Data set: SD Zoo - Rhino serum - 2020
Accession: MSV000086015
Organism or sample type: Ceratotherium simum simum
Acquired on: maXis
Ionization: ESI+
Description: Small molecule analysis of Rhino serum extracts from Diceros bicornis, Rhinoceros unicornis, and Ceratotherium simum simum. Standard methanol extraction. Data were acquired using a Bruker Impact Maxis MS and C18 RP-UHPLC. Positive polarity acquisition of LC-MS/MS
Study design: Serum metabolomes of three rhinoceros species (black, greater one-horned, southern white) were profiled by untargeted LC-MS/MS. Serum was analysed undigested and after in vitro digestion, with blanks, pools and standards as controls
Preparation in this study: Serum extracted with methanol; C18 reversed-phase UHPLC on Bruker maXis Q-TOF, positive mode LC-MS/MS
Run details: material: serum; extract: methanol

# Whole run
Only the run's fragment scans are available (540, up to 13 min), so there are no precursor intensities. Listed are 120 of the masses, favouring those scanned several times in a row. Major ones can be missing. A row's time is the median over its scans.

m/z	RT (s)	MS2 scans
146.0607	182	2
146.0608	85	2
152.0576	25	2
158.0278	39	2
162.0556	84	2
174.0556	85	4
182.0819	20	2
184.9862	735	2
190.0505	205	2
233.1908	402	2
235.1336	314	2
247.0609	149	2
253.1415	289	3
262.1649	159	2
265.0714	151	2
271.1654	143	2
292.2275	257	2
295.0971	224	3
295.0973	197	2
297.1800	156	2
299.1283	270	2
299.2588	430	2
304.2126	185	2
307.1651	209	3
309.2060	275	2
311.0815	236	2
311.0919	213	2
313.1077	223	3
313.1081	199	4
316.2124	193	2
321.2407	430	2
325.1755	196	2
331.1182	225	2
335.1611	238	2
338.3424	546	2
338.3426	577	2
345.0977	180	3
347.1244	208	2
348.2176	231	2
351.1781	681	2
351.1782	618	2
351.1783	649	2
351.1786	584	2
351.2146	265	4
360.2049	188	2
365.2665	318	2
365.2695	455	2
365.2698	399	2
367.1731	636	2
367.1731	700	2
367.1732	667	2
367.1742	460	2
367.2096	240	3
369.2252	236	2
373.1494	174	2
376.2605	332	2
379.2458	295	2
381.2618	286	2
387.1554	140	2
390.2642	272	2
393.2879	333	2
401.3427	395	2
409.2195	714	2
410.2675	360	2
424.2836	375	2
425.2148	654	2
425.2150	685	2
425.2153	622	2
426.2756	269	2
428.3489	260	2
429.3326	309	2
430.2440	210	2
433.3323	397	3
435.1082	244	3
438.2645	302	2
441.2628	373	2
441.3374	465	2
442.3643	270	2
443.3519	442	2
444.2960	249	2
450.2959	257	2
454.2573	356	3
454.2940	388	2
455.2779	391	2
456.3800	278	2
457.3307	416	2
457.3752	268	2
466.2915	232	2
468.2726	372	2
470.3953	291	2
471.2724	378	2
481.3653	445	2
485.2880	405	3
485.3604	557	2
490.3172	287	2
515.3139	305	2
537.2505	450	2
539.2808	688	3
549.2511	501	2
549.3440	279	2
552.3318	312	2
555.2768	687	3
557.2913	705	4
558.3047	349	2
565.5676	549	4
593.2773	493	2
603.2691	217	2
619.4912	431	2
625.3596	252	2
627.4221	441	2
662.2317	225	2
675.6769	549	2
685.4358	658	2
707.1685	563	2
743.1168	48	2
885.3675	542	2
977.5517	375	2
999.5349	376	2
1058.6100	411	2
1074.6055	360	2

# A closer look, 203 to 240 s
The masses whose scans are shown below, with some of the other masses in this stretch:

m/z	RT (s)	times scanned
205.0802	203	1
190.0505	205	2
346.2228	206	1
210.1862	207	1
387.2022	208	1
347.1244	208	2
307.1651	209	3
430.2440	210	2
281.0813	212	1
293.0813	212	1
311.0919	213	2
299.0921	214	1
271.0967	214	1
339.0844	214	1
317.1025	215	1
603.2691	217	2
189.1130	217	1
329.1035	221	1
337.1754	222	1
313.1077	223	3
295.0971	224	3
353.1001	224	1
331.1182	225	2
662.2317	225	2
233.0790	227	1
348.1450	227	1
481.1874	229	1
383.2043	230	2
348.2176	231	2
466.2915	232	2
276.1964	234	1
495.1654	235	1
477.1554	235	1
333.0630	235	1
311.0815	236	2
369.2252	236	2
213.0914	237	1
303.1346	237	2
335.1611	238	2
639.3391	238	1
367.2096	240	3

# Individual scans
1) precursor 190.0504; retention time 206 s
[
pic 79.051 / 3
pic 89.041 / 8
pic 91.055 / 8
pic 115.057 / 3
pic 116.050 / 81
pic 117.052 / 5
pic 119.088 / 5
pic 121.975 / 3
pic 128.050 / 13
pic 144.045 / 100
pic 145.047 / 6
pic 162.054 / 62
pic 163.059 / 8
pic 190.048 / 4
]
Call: [M+H]+ of C10H7NO3; best candidate, uncertain: Kynurenic acid, O=C(O)c1cc(=O)c2ccccc2[nH]1. This spectrum alone may not be enough to confirm it. (p = 0.52).
Peak assignments: 91.055: C7H7+ (C3HNO3 lost) | 116.050: C8H6N+ (C2H2O3 lost) | 128.050: C9H6N+ (CH2O3 lost) | 144.045: C9H6NO+ (CH2O2 lost)
Structure candidates for C10H7NO3 [M+H]+, most likely first: Kynurenic acid, O=C(O)c1cc(=O)c2ccccc2[nH]1: 0.52 | none of these: 0.48

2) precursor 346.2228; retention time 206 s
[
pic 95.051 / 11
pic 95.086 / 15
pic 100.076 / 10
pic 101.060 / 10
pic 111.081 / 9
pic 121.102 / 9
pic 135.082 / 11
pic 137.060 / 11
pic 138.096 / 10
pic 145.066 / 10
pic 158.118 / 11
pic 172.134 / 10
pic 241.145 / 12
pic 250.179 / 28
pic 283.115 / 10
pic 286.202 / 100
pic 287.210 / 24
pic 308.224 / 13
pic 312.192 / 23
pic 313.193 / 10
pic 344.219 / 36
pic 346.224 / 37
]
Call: Ion formula probably C17H32NO6+. (p = 0.57).
Peak assignments: 95.086: C7H11+ | 100.076: C5H10NO+ | 101.060: C5H9O2+ | 111.081: C7H11O+ | 121.102: C9H13+ | 135.082: C9H11O+ | 137.060: C8H9O2+ | 145.066: C10H9O+ | 158.118: C8H16NO2+ (C9H16O4 lost) | 172.134: C9H18NO2+ (C8H14O4 lost) | 241.145: C13H21O4+ (C4H11NO2 lost) | 286.202: C15H28NO4+ (C2H4O2 lost)

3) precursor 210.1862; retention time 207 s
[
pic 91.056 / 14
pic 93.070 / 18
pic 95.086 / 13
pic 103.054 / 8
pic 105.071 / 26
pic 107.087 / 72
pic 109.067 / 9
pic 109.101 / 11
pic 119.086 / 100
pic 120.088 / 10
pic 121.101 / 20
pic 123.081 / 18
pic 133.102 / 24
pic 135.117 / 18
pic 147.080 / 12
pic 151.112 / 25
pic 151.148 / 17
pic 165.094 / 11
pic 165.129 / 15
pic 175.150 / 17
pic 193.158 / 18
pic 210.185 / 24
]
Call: The ion is C13H24NO+. (p = 0.99).
Peak assignments: 91.056: C7H7+ | 93.070: C7H9+ (C6H15NO lost) | 95.086: C7H11+ (C6H13NO lost) | 103.054: C8H7+ | 105.071: C8H9+ | 107.087: C8H11+ (C5H13NO lost) | 109.101: C8H13+ (C5H11NO lost) | 121.101: C9H13+ (C4H11NO lost) | 123.081: C8H11O+ (C5H13N lost) | 133.102: C10H13+ | 135.117: C10H15+ (C3H9NO lost) | 151.112: C10H15O+ (C3H9N lost) | 151.148: C11H19+ (C2H5NO lost) | 165.129: C11H17O+ (C2H7N lost) | 175.150: C13H19+ (H2O + NH3 lost) | 193.158: C13H21O+ (NH3 lost) | 210.185: C13H24NO+ precursor

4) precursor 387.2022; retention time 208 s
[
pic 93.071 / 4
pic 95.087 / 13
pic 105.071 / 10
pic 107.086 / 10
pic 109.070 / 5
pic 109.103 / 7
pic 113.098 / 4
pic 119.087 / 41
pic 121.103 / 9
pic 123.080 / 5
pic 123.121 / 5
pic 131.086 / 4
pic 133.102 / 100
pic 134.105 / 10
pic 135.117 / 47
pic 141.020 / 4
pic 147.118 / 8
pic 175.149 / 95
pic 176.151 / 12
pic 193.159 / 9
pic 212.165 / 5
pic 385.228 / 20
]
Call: C19H31O8+; most likely C19H30O8 as [M+H]+. No structure assigned. (p = 0.80).
Peak assignments: 93.071: C7H9+ | 105.071: C8H9+ | 107.086: C8H11+ | 109.103: C8H13+ | 119.087: C9H11+ | 121.103: C9H13+ | 123.080: C8H11O+ | 131.086: C10H11+ | 133.102: C10H13+ | 135.117: C10H15+ | 147.118: C11H15+ | 175.149: C13H19+ | 193.159: C13H21O+ (C6H10O7 lost)

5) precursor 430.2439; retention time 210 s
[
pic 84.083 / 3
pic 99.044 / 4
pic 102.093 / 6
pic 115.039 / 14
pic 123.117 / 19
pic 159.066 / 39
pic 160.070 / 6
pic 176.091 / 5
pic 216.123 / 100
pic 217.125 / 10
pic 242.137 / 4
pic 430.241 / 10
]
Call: [M+H]+ of C21H35NO8, probably COC(=O)CCC(=O)OCCN1C(C)(C)CC(OC(=O)CCC(=O)OC)CC1(C)C. (p = 0.77).
Peak assignments: 115.039: C5H7O3+ from *C(=O)CCC(=O)OC | 123.117: C9H15+ | 159.066: C7H11O4+ from *CCOC(=O)CCC(=O)OC | 216.123: C10H18NO4+ | 430.241: C21H36NO8+ precursor
Structure candidates for C21H35NO8 [M+H]+, most likely first: COC(=O)CCC(=O)OCCN1C(C)(C)CC(OC(=O)CCC(=O)OC)CC1(C)C: 0.77 | none of these: 0.23

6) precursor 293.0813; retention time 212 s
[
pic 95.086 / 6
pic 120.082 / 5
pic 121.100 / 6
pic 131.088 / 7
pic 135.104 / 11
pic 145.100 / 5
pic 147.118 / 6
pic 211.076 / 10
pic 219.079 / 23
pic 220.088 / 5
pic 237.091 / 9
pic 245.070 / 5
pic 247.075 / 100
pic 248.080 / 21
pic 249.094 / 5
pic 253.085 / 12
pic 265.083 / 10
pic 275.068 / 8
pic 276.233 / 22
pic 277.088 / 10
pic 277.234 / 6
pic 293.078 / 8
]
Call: The ion is C18H13O4+. This ion alone may not settle the call.

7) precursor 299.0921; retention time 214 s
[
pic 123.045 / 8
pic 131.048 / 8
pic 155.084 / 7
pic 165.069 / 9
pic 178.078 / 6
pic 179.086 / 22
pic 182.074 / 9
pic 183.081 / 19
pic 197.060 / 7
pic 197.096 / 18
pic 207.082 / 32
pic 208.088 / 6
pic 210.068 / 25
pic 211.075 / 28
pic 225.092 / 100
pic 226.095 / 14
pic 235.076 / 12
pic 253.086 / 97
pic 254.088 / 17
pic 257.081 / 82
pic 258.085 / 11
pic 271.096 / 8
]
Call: The ion is C17H15O5+. (p = 1.00).
Peak assignments: 123.045: C7H7O2+ (C10H8O3 lost) | 179.086: C14H11+ (C3H4O5 lost) | 183.081: C13H11O+ (C4H4O4 lost) | 197.060: C13H9O2+ (C4H6O3 lost) | 197.096: C14H13O+ (C3H2O4 lost) | 207.082: C15H11O+ (C2H4O4 lost) | 210.068: C14H10O2+• | 211.075: C14H11O2+ (C3H4O3 lost) | 225.092: C15H13O2+ (C2H2O3 lost) | 235.076: C16H11O2+ (CH2O2 + H2O lost) | 253.086: C16H13O3+ (CH2O2 lost) | 257.081: C15H13O4+ (C2H2O lost)

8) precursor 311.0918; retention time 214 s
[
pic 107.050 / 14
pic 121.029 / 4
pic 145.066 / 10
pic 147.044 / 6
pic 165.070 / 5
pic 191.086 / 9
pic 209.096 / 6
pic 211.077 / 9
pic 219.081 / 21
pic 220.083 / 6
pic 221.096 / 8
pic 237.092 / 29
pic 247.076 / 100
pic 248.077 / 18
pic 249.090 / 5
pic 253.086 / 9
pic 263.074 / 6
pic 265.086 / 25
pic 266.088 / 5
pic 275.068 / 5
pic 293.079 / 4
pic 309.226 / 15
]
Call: C18H15O5+; most likely C18H14O5 as [M+H]+. No structure assigned. (p = 0.87).
Peak assignments: 107.050: C7H7O+ | 121.029: C7H5O2+ (C11H10O3 lost) | 145.066: C10H9O+ (C8H6O4 lost) | 147.044: C9H7O2+ (C9H8O3 lost) | 165.070: C13H9+ (C5H6O5 lost) | 191.086: C15H11+ (C3H4O5 lost) | 209.096: C15H13O+ (C3H2O4 lost) | 211.077: C14H11O2+ (C4H4O3 lost) | 219.081: C16H11O+ (C2H4O4 lost) | 221.096: C16H13O+ (C2H2O4 lost) | 237.092: C16H13O2+ (C2H2O3 lost) | 247.076: C17H11O2+ (CH2O2 + H2O lost) | 253.086: C16H13O3+ (C2H2O2 lost) | 265.086: C17H13O3+ (CH2O2 lost)

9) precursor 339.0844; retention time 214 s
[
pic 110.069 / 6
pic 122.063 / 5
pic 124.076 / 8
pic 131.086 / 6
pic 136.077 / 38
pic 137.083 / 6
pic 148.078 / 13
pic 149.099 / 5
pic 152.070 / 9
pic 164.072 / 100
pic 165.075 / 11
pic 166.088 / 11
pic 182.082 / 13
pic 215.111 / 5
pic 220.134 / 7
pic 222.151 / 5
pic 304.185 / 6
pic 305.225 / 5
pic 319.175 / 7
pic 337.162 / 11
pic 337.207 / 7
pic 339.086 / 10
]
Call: The ion is C17H16NaO6+. This ion alone may not settle the call. Some main peaks are unassigned, so the spectrum may be mixed.

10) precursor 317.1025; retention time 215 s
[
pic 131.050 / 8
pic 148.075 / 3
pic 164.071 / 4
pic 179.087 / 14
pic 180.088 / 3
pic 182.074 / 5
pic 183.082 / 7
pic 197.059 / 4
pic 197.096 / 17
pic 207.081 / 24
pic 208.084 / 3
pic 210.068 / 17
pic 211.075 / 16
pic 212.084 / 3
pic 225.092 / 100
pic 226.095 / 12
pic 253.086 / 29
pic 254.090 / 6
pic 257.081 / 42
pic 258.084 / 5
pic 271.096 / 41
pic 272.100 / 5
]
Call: C17H17O6+; most likely C17H16O6 as [M+H]+. No structure assigned. (p = 0.95).
Peak assignments: 131.050: C9H7O+ (C8H10O5 lost) | 179.087: C14H11+ (C3H6O6 lost) | 183.082: C13H11O+ (C4H6O5 lost) | 197.096: C14H13O+ (C3H4O5 lost) | 207.081: C15H11O+ (C2H6O5 lost) | 210.068: C14H10O2+• | 211.075: C14H11O2+ (C3H6O4 lost) | 225.092: C15H13O2+ (C2H4O4 lost) | 253.086: C16H13O3+ (CH2O2 + H2O lost) | 257.081: C15H13O4+ (C2H4O2 lost) | 271.096: C16H15O4+ (CH2O2 lost)
Structure candidates for C17H16O6 [M+H]+, most likely first: O=C(O)Cc1cc(Cc2ccc(O)c(CC(=O)O)c2)ccc1O: 0.08 | O=C(O)CCc1ccc(O)c(-c2cc(CC(=O)O)ccc2O)c1 (in silico): 0.03 | none of these: 0.89

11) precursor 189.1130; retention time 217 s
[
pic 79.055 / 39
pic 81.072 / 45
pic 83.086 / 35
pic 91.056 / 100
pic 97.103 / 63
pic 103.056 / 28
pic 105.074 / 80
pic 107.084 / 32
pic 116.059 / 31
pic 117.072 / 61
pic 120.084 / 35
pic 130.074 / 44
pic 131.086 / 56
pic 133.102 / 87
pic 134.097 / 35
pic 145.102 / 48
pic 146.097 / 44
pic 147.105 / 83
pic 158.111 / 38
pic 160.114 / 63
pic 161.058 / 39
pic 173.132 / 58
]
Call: C9H17O4+; most likely C9H16O4 as [M+H]+. No structure assigned. Some main peaks are unassigned, so the spectrum may be mixed.

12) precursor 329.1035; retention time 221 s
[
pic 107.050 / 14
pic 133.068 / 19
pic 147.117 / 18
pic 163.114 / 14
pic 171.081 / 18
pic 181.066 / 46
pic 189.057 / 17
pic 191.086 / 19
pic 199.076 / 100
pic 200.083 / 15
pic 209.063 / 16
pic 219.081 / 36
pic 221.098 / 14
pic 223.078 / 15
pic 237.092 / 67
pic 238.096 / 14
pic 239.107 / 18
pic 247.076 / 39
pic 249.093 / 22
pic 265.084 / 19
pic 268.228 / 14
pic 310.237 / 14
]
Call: C18H17O6+; most likely C18H16O6 as [M+H]+. No structure assigned. (p = 0.77).
Peak assignments: 107.050: C7H7O+ | 171.081: C12H11O+ (C6H6O5 lost) | 181.066: C13H9O+ (C5H8O5 lost) | 191.086: C15H11+ (C3H6O6 lost) | 199.076: C13H11O2+ (C5H6O4 lost) | 219.081: C16H11O+ (C2H6O5 lost) | 221.098: C16H13O+ (C2H4O5 lost) | 223.078: C15H11O2+ (C3H6O4 lost) | 237.092: C16H13O2+ (C2H4O4 lost) | 239.107: C16H15O2+ (C2H2O4 lost) | 247.076: C17H11O2+ | 249.093: C17H13O2+ (CH4O4 lost)

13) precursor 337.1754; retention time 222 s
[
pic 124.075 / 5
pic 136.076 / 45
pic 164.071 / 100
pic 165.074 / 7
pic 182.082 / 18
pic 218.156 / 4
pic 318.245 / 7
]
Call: Ion formula probably C17H25N2O5+. (p = 0.54).
Peak assignments: 136.076: C8H10NO+ | 164.071: C9H10NO2+ (C8H15NO3 lost) | 182.082: C9H12NO3+ (C8H13NO2 lost)

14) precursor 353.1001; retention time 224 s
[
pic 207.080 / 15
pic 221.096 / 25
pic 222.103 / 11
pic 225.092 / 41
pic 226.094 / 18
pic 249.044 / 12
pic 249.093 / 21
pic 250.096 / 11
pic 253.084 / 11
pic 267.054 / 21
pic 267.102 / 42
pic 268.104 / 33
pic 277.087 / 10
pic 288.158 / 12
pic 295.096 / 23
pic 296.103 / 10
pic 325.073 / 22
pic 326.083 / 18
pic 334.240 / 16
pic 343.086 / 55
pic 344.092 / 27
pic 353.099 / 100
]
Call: The ion is C18H18NaO6+. This ion alone may not settle the call.

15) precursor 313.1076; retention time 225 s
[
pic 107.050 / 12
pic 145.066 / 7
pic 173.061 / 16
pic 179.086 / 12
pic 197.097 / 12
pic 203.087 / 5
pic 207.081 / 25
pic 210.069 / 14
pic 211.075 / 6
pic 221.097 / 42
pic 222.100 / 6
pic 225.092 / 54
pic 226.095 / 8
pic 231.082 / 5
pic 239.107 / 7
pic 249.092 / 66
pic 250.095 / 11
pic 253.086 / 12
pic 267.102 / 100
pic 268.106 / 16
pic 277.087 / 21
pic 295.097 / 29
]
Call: C18H17O5+; most likely C18H16O5 as [M+H]+. No structure assigned. (p = 0.90).
Peak assignments: 107.050: C7H7O+ | 145.066: C10H9O+ (C8H8O4 lost) | 173.061: C11H9O2+ (C7H8O3 lost) | 179.086: C14H11+ (C4H6O5 lost) | 197.097: C14H13O+ (C4H4O4 lost) | 203.087: C16H11+ (C2H6O5 lost) | 207.081: C15H11O+ (C3H6O4 lost) | 210.069: C14H10O2+• | 221.097: C16H13O+ (C2H4O4 lost) | 225.092: C15H13O2+ (C3H4O3 lost) | 231.082: C17H11O+ | 239.107: C16H15O2+ (C2H2O3 lost) | 249.092: C17H13O2+ (CH2O2 + H2O lost) | 253.086: C16H13O3+ (C2H4O2 lost) | 267.102: C17H15O3+ (CH2O2 lost) | 277.087: C18H13O3+ (2 H2O lost) | 295.097: C18H15O4+ (H2O lost)

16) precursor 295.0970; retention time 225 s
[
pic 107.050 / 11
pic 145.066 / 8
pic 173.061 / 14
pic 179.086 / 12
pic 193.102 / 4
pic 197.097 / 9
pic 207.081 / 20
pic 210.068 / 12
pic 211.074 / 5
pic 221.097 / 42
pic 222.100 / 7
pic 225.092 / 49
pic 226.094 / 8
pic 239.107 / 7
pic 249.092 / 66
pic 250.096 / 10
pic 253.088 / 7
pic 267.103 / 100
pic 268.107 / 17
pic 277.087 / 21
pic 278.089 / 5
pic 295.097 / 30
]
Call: Comes out with scan 15, and the two masses fit one molecule, C18H16O5, as [M+H]+ there and [M+H-H2O]+ here. So this ion is probably C18H15O4+.
Peak assignments: 107.050: C7H7O+ (C11H8O3 lost) | 145.066: C10H9O+ (C8H6O3 lost) | 173.061: C11H9O2+ (C7H6O2 lost) | 179.086: C14H11+ (C4H4O4 lost) | 193.102: C15H13+ (C3H2O4 lost) | 197.097: C14H13O+ (C4H2O3 lost) | 207.081: C15H11O+ (C3H4O3 lost) | 210.068: C14H10O2+• | 221.097: C16H13O+ (C2H2O3 lost) | 225.092: C15H13O2+ (C3H2O2 lost) | 239.107: C16H15O2+ (C2O2 lost) | 249.092: C17H13O2+ (CH2O2 lost) | 253.088: C16H13O3+ (C2H2O lost) | 267.103: C17H15O3+ (CO lost) | 277.087: C18H13O3+ (H2O lost) | 295.097: C18H15O4+ precursor

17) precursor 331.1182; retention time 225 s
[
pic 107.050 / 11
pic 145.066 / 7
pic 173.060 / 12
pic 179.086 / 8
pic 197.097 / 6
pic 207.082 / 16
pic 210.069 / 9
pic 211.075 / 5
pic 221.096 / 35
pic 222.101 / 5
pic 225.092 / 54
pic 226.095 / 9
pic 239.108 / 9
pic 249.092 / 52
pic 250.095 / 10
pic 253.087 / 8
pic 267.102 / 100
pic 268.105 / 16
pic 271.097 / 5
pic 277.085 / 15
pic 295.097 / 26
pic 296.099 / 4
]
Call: C18H19O6+; most likely C18H18O6 as [M+H]+. No structure assigned. (p = 1.00).
Peak assignments: 107.050: C7H7O+ | 145.066: C10H9O+ (C8H10O5 lost) | 173.060: C11H9O2+ (C7H10O4 lost) | 179.086: C14H11+ (C4H8O6 lost) | 197.097: C14H13O+ (C4H6O5 lost) | 207.082: C15H11O+ (C3H8O5 lost) | 221.096: C16H13O+ (C2H6O5 lost) | 225.092: C15H13O2+ (C3H6O4 lost) | 239.108: C16H15O2+ (C2H4O4 lost) | 249.092: C17H13O2+ | 253.087: C16H13O3+ (C2H6O3 lost) | 267.102: C17H15O3+ (CH2O2 + H2O lost) | 271.097: C16H15O4+ (C2H4O2 lost) | 277.085: C18H13O3+ (3 H2O lost) | 295.097: C18H15O4+ (2 H2O lost)

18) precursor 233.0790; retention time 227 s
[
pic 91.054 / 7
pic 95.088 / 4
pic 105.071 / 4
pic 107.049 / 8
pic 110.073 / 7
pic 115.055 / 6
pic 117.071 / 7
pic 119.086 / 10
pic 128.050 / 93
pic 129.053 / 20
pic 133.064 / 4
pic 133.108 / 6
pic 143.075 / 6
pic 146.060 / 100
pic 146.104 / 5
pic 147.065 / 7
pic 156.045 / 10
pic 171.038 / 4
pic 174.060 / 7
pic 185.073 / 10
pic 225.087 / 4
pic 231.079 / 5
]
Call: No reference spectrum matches. No confident formula. By mass alone: 128.050 C9H6N+, 119.086 C9H11+, 117.071 C9H9+, 91.054 C7H7+.

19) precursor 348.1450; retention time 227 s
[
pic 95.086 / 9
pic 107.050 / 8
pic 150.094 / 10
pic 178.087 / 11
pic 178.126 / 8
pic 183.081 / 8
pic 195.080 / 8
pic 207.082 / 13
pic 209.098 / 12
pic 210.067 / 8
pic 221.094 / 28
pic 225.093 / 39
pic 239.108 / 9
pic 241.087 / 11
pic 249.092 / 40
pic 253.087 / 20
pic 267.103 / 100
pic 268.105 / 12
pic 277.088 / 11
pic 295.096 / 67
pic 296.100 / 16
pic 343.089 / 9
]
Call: Comes out with scan 17, and together they fit one molecule, C18H18O6, as [M+H]+ there and [M+NH4]+ here. The ion is then C18H22NO6+.
Peak assignments: 95.086: C7H11+ | 107.050: C7H7O+ | 178.087: C10H12NO2+ (C8H10O4 lost) | 183.081: C13H11O+ (C5H11NO5 lost) | 195.080: C14H11O+ (C4H11NO5 lost) | 207.082: C15H11O+ | 209.098: C15H13O+ (C3H9NO5 lost) | 225.093: C15H13O2+ (C3H9NO4 lost) | 239.108: C16H15O2+ (C2H7NO4 lost) | 241.087: C15H13O3+ (C3H9NO3 lost) | 249.092: C17H13O2+ | 253.087: C16H13O3+ | 267.103: C17H15O3+ | 277.088: C18H13O3+ | 295.096: C18H15O4+ (2 H2O + NH3 lost)

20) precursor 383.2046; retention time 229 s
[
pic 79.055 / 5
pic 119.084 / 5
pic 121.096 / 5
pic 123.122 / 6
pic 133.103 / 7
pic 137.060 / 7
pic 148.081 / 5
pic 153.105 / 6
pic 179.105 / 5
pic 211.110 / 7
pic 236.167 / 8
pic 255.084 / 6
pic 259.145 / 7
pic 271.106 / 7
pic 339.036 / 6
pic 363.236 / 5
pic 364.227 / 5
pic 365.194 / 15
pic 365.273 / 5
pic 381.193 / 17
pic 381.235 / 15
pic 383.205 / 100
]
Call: Ion formula probably C18H32NaO7+.

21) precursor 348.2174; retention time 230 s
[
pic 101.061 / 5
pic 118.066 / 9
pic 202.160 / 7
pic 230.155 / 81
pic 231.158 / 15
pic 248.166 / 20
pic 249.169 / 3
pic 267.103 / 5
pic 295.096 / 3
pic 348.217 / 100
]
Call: The ion is C20H30NO4+. (p = 0.99).
Peak assignments: 101.061: C5H9O2+ | 118.066: C8H8N+ | 202.160: C14H20N+ (C6H10O4 lost) | 230.155: C15H20NO+ (C5H10O3 lost) | 248.166: C15H22NO2+ (C5H8O2 lost) | 348.217: C20H30NO4+ precursor

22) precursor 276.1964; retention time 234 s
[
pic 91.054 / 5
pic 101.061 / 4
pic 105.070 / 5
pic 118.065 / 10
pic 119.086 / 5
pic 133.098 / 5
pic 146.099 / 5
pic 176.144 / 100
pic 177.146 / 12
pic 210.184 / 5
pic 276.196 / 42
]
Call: The ion is C17H26NO2+. (p = 0.99).
Peak assignments: 91.054: C7H7+ (C10H19NO2 lost) | 101.061: C5H9O2+ (C12H17N lost) | 105.070: C8H9+ (C9H17NO2 lost) | 118.065: C8H8N+ (C9H18O2 lost) | 119.086: C9H11+ (C8H15NO2 lost) | 176.144: C12H18N+ (C5H8O2 lost) | 276.196: C17H26NO2+ precursor

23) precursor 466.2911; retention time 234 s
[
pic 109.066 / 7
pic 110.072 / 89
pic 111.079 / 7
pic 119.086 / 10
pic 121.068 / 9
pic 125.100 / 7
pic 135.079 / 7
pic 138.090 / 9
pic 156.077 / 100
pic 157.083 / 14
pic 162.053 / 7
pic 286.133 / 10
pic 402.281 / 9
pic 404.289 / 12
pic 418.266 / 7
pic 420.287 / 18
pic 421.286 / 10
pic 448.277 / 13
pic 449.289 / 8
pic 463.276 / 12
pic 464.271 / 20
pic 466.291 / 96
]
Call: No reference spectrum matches. No confident formula. Precursor loses CH2O2 to 420.287. By mass alone: 119.086 C9H11+.

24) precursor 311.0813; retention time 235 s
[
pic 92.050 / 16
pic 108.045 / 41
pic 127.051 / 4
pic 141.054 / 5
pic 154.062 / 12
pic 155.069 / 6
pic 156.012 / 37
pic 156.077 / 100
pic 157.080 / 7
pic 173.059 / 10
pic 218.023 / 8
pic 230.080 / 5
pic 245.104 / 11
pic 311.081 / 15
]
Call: [M+H]+ of C12H14N4O4S, probably Sulfadimethoxine, COc1cc(NS(=O)(=O)c2ccc(N)cc2)nc(OC)n1. (p = 0.79).
Peak assignments: 92.050: C6H6N+ from *c1ccc(N)cc1 | 108.045: C6H6NO+ | 127.051: C5H7N2O2+ (C7H8N2O2S lost) | 154.062: C6H8N3O2+ from *Nc1cc(OC)nc(OC)n1 | 156.012: C6H6NO2S+ from *S(=O)(=O)c1ccc(N)cc1 | 156.077: C6H10N3O2+ from *Nc1cc(OC)nc(OC)n1 | 218.023: C6H8N3O4S+ from *S(=O)(=O)Nc1cc(OC)nc(OC)n1 | 245.104: C12H13N4O2+ (H2O2S lost) | 311.081: C12H15N4O4S+ precursor
Structure candidates for C12H14N4O4S [M+H]+, most likely first: Sulfadimethoxine, COc1cc(NS(=O)(=O)c2ccc(N)cc2)nc(OC)n1: 0.79 | sulphamoprine, COc1cc(OC)nc(NS(=O)(=O)c2ccc(N)cc2)n1: 0.09 | Sulfadoxine, COc1ncnc(NS(=O)(=O)c2ccc(N)cc2)c1OC: 0.05 | none of these: 0.07

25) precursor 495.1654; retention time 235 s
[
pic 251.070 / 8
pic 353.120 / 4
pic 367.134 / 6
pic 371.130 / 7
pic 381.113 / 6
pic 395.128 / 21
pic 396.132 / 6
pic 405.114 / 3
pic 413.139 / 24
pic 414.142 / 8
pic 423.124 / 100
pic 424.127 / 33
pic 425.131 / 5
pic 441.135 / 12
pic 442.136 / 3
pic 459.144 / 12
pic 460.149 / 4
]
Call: Ion formula probably C27H27O9+. (p = 0.52).
Peak assignments: 251.070: C16H11O3+ | 353.120: C24H17O3+ | 367.134: C25H19O3+ | 371.130: C24H19O4+ (C3H8O5 lost) | 381.113: C25H17O4+ | 395.128: C26H19O4+ | 413.139: C26H21O5+ | 423.124: C27H19O5+ | 441.135: C27H21O6+ (3 H2O lost) | 459.144: C27H23O7+ (2 H2O lost)

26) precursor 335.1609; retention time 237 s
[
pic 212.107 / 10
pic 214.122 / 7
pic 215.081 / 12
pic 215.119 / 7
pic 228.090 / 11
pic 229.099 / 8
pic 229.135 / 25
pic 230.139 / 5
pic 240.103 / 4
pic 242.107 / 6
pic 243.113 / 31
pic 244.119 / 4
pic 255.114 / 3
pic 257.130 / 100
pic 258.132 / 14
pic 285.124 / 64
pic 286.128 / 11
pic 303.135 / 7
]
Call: C17H23N2O5+; most likely C17H22N2O5 as [M+H]+. No structure assigned. (p = 0.95).
Peak assignments: 212.107: C14H14NO+ (C3H9NO4 lost) | 215.081: C12H11N2O2+ (C5H12O3 lost) | 215.119: C13H15N2O+ (C4H8O4 lost) | 228.090: C13H12N2O2+• | 229.099: C13H13N2O2+ (C4H10O3 lost) | 229.135: C14H17N2O+ (C3H6O4 lost) | 243.113: C14H15N2O2+ (C3H8O3 lost) | 257.130: C15H17N2O2+ (C2H6O3 lost) | 285.124: C16H17N2O3+ | 303.135: C16H19N2O4+ (CH4O lost)

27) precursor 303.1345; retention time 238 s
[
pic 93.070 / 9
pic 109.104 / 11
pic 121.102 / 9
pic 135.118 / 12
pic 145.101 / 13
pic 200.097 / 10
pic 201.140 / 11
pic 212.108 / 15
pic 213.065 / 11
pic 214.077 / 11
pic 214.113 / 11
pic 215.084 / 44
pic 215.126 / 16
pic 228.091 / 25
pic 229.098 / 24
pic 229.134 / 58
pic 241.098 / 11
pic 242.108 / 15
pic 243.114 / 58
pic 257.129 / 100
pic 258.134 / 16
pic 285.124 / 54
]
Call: C16H19N2O4+; most likely C16H18N2O4 as [M+H]+. No structure assigned. (p = 0.93).
Peak assignments: 93.070: C7H9+ | 121.102: C9H13+ (C7H6N2O4 lost) | 135.118: C10H15+ (C6H4N2O4 lost) | 201.140: C13H17N2+ (C3H2O4 lost) | 212.108: C14H14NO+ (C2H5NO3 lost) | 214.113: C13H14N2O+• | 215.084: C12H11N2O2+ (C4H8O2 lost) | 228.091: C13H12N2O2+• | 229.098: C13H13N2O2+ (C3H6O2 lost) | 229.134: C14H17N2O+ (C2H2O3 lost) | 241.098: C14H13N2O2+ (C2H6O2 lost) | 242.108: C14H14N2O2+• | 243.114: C14H15N2O2+ (C2H4O2 lost) | 257.129: C15H17N2O2+ (CH2O2 lost) | 285.124: C16H17N2O3+ (H2O lost)
Structure candidates for C16H18N2O4 [M+H]+, most likely first: C=CC1=C(C)C(=O)NC1=CC1=C(C)C(CCC(=O)O)C(=O)N1: 0.14 | C=CC1=C(C)C(=CC2=C(C)C(CCC(=O)O)C(=O)N2)NC1=O: 0.13 | none of these: 0.73

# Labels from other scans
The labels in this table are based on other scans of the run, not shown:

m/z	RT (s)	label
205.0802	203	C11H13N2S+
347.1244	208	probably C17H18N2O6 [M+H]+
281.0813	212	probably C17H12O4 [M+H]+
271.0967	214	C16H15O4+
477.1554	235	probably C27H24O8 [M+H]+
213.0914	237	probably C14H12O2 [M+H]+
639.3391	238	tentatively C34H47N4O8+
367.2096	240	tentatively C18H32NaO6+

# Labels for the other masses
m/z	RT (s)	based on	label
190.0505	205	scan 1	tentatively Kynurenic acid, C10H7NO3 [M+H]+
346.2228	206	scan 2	tentatively C17H32NO6+
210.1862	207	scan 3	C13H24NO+
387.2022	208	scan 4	probably C19H30O8 [M+H]+
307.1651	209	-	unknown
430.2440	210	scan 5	likely COC(=O)CCC(=O)OCCN1C(C)(C)CC(OC(=O)CCC(=O)OC)CC1(C)C, C21H35NO8 [M+H]+, usually a lab contaminant
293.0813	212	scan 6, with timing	probably [M+H-H2O]+ of the molecule that gives 311.0919 (C18H14O5)
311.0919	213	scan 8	probably C18H14O5 [M+H]+
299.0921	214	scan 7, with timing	probably [M+H-H2O]+ of the molecule that gives 317.1025 (C17H16O6)
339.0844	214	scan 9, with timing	probably [M+Na]+ of the molecule that gives 317.1025 (C17H16O6)
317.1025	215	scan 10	probably C17H16O6 [M+H]+
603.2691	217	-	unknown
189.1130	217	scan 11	probably C9H16O4 [M+H]+ (the spectrum may be mixed)
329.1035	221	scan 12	probably C18H16O6 [M+H]+
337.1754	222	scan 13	tentatively C17H25N2O5+
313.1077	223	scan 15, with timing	probably [M+H-H2O]+ of the molecule that gives 331.1182 (C18H18O6)
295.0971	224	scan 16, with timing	probably [M+H-2H2O]+ of the molecule that gives 331.1182 (C18H18O6)
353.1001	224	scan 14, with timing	probably [M+Na]+ of the molecule that gives 331.1182 (C18H18O6)
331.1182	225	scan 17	probably C18H18O6 [M+H]+
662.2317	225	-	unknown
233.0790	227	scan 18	unknown
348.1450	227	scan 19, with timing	probably [M+NH4]+ of the molecule that gives 331.1182 (C18H18O6)
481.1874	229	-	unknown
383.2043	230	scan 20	tentatively C18H32NaO7+
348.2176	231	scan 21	C20H30NO4+
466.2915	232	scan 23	unknown
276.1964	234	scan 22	C17H26NO2+
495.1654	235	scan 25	tentatively C27H27O9+
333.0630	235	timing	probably [M+Na]+ of the molecule that gives 311.0815 (likely Sulfadimethoxine), often an added standard
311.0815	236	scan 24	likely Sulfadimethoxine, C12H14N4O4S [M+H]+, often an added standard
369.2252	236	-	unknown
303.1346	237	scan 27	probably C16H18N2O4 [M+H]+
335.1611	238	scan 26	probably C17H22N2O5 [M+H]+

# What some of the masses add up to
- At 213 s, 2 masses probably come from one molecule, C18H14O5: 311.0919 [M+H]+ and 293.0813 [M+H-H2O]+.
- At 215 s, 3 masses probably come from one molecule, C17H16O6: 317.1025 [M+H]+, 339.0844 [M+Na]+ and 299.0921 [M+H-H2O]+.
- At 225 s, 5 masses probably come from one molecule, C18H18O6: 331.1182 [M+H]+, 353.1001 [M+Na]+, 348.1450 [M+NH4]+, 313.1077 [M+H-H2O]+ and 295.0971 [M+H-2H2O]+.
- At 236 s, 2 masses probably come from one molecule, likely Sulfadimethoxine (C12H14N4O4S), often an added standard: 311.0815 [M+H]+ and 333.0630 [M+Na]+.